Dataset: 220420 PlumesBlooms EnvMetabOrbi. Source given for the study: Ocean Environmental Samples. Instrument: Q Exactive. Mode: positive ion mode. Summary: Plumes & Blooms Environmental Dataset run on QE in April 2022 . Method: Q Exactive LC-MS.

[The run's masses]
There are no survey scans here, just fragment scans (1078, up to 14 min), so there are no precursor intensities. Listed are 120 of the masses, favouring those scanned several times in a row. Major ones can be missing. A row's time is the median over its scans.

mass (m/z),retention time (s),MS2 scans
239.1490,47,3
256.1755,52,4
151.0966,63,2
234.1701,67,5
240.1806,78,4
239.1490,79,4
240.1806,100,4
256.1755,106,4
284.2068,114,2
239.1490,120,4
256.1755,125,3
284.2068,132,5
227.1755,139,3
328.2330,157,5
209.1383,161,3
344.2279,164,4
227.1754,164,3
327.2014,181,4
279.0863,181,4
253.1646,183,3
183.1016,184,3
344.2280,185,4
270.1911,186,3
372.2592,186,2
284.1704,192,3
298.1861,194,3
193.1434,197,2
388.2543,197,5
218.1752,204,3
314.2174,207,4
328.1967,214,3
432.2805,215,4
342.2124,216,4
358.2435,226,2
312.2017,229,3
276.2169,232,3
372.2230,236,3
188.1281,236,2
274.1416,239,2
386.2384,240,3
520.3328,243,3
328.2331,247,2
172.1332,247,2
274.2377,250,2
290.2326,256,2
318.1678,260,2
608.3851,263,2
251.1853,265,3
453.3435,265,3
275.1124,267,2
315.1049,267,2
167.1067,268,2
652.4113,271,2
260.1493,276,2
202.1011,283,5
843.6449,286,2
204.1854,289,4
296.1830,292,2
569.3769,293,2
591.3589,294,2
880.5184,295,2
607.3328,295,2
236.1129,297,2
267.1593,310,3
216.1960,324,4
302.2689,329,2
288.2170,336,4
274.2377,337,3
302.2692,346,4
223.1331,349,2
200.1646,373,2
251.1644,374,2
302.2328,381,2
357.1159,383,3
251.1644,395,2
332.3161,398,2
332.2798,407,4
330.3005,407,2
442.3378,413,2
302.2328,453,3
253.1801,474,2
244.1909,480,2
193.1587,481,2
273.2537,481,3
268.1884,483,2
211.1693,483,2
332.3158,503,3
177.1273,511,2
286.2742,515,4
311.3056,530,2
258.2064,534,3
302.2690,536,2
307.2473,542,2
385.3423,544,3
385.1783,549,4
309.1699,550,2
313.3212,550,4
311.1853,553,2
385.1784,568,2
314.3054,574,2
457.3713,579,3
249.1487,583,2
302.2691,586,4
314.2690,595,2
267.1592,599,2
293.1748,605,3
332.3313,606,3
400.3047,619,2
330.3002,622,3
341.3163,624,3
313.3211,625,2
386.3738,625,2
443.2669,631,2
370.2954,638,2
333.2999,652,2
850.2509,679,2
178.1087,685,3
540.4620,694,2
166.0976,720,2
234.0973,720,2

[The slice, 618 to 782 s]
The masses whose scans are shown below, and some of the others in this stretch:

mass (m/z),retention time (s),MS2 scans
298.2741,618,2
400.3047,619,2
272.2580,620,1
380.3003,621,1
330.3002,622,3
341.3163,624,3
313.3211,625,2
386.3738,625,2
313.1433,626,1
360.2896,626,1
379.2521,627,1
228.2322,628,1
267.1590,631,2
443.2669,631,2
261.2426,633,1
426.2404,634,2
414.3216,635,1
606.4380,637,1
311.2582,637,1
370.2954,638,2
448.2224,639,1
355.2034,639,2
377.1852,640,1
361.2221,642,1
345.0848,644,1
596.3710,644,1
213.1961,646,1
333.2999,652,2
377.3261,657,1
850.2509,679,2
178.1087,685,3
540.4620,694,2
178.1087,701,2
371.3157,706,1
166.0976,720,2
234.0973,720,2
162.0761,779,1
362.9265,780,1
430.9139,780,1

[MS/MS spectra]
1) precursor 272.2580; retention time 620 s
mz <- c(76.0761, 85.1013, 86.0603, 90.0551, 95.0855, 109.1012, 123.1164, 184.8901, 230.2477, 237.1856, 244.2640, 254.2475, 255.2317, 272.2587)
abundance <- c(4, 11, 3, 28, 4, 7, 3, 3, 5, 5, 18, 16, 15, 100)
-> A weak lead: NAE 14:0, C16H33NO2, [M+H]+.
Annotated peaks:
76.0761 C3H10NO+
85.1013 C6H13+
86.0603 C4H8NO+
90.0551 C3H8NO2+
95.0855 C7H11+
109.1012 C8H13+
123.1164 C9H15+
230.2477 C14H32NO+ (loss of C2H2O)
244.2640 C15H34NO+ (loss of CO)
254.2475 C16H32NO+ (loss of H2O)
255.2317 C16H31O2+ (loss of NH3)
272.2587 C16H34NO2+ precursor

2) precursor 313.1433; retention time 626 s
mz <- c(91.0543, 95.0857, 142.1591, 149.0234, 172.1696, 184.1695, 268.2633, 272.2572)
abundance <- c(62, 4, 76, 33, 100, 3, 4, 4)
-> Tentative composition C19H21O4+.

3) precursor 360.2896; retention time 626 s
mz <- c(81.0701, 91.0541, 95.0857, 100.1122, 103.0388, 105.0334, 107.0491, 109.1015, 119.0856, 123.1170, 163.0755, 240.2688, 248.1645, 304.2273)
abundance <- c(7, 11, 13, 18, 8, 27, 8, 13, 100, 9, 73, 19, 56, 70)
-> Tentative composition C23H38NO2+. This spectrum alone may not be enough to confirm it.
Annotated peaks:
81.0701 C6H9+
91.0541 C7H7+
95.0857 C7H11+
100.1122 C6H14N+
105.0334 C7H5O+
107.0491 C7H7O+
109.1015 C8H13+
119.0856 C9H11+
123.1170 C9H15+
163.0755 C10H11O2+
240.2688 C16H34N+
248.1645 C15H22NO2+
304.2273 C19H30NO2+ (loss of C4H8)

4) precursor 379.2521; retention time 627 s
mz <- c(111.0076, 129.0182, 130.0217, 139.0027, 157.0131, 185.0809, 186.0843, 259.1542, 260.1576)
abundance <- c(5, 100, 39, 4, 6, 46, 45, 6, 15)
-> Tentatively Tributyl citrate, CCCCOC(=O)CC(O)(CC(=O)OCCCC)C(=O)OCCCC (C18H32O7, [M+NH4]+). The selected precursor is its M+1 isotope peak.

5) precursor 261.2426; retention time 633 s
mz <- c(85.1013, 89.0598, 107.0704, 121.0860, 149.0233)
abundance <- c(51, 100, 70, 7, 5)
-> Likely 2-(2-undecoxyethoxy)ethanol, CCCCCCCCCCCOCCOCCO or a close isomer (C15H32O3, [M+H]+).
Annotated peaks:
85.1013 C6H13+
107.0704 C4H11O3+
121.0860 C5H13O3+

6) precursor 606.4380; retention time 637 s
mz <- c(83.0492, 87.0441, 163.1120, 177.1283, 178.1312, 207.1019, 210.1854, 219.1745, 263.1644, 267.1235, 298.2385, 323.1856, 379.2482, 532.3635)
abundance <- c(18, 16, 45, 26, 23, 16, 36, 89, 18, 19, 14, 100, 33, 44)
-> Likely formula C35H59NO7 ([M+H]+, ion C35H60NO7+).
Annotated peaks:
83.0492 C5H7O+
87.0441 C4H7O2+
163.1120 C11H15O+
177.1283 C12H17O+
207.1019 C12H15O3+
210.1854 C13H24NO+
219.1745 C15H23O+
263.1644 C16H23O3+
267.1235 C14H19O5+
298.2385 C17H32NO3+
323.1856 C18H27O5+
379.2482 C22H35O5+
532.3635 C31H50NO6+ (loss of C4H10O)

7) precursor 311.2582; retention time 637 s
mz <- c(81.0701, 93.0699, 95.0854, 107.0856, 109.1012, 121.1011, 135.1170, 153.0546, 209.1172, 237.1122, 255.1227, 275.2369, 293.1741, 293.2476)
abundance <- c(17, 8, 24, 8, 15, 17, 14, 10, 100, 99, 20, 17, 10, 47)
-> The ion is C19H35O3+. Some main peaks are unassigned, so the spectrum may be mixed.

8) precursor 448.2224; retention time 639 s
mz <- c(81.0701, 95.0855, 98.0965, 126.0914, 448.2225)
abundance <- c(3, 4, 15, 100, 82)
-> Small ions: 126.0914 C7H12NO+, 98.0965 C6H12N+. Candidate ion formulas, none certain: C26H30N3O4+ 0.20.

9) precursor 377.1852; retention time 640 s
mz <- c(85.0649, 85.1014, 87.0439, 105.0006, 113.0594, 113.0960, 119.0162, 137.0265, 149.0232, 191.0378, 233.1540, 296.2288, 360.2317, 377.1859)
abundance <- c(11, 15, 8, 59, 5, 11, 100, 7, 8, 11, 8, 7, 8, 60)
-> The ion is C19H31NaO4P+. Another ion of the same compound would help confirm this. Some main peaks are unassigned, so the spectrum may be mixed.

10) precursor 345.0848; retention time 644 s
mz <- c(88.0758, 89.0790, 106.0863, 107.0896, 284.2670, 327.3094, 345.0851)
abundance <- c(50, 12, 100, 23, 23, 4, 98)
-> Small ions: 106.0863 C4H12NO2+, 88.0758 C4H10NO+. Candidate ion formulas, none certain: C13H18N2O7P+ 0.12.

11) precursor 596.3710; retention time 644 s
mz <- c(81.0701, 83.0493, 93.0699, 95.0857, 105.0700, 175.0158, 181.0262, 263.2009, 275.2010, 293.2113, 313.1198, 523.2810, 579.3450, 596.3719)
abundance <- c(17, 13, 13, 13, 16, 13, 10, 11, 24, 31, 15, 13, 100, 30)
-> Losses from the precursor: NH3 to 579.3450. Candidate ion formulas, none certain: C32H55NO7P+ 0.57. Assuming C32H55NO7P+: fragment formulas: 579.3450 C32H52O7P+, 523.2810 C28H44O7P+, 313.1198 C15H22O5P+, 293.2113 C18H29O3+, 275.2010 C18H27O2+, 263.2009 C17H27O2+, 181.0262 C5H10O5P+, 175.0158 C6H8O4P+, 105.0700 C8H9+, 95.0857 C7H11+, 93.0699 C7H9+, 83.0493 C5H7O+, 81.0701 C6H9+.

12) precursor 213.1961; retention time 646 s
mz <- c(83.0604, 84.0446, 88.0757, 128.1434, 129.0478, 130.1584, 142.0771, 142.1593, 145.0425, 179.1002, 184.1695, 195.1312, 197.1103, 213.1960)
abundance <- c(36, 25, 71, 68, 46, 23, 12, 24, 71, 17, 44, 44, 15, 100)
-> Small ions: 142.1593 C9H20N+, 128.1434 C8H18N+, 88.0757 C4H10NO+, 84.0446 C4H6NO+, 83.0604 C4H7N2+.

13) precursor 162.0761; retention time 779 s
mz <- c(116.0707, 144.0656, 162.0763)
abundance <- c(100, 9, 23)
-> Likely formula C6H11NO4 ([M+H]+, ion C6H12NO4+).
Annotated peaks:
116.0707 C5H10NO2+ (loss of CH2O2)
144.0656 C6H10NO3+ (loss of H2O)
162.0763 C6H12NO4+ precursor

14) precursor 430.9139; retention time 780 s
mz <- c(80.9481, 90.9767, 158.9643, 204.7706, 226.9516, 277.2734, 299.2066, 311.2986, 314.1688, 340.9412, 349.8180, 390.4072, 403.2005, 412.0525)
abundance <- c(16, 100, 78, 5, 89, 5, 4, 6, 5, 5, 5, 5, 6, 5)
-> Reads as salt cluster ion.

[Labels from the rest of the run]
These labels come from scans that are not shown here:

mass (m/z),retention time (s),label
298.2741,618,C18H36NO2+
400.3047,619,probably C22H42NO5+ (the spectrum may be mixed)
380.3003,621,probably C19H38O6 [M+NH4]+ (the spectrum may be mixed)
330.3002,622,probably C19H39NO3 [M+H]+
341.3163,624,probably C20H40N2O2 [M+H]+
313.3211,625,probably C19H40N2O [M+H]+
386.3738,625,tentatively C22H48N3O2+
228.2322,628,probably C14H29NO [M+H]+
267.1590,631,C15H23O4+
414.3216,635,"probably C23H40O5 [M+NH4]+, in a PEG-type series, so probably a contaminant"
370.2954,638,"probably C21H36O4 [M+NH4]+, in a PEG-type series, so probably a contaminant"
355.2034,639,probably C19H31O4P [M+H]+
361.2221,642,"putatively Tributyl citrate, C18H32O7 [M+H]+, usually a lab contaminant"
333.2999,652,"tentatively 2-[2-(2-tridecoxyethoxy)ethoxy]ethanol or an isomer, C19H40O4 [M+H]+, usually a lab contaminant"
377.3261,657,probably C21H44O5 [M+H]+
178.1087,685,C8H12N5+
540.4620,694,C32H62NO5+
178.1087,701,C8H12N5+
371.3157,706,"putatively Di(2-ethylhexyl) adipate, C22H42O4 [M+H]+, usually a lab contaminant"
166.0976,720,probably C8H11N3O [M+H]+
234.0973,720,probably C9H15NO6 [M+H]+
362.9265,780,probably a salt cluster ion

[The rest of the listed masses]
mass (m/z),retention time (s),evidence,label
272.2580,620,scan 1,"tentatively NAE 14:0, C16H33NO2 [M+H]+"
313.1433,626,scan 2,tentatively C19H21O4+
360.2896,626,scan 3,tentatively C23H38NO2+
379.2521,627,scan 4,perhaps an isotope peak of C18H36NO7+
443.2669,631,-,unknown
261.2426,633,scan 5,"likely 2-(2-undecoxyethoxy)ethanol or an isomer, C15H32O3 [M+H]+, usually a lab contaminant"
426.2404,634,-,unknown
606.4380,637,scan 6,probably C35H59NO7 [M+H]+
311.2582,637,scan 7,probably C19H35O3+ (the spectrum may be mixed)
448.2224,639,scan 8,unknown
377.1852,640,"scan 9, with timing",probably [M+Na]+ of the molecule that gives 355.2034 (C19H31O4P)
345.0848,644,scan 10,unknown
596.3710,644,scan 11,unknown
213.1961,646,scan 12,unknown
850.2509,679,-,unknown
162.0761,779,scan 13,probably C6H11NO4 [M+H]+
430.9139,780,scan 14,probably a salt cluster ion

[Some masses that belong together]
- At 639 s, 2 masses probably come from one molecule, C19H31O4P: 355.2034 [M+H]+ and 377.1852 [M+Na]+.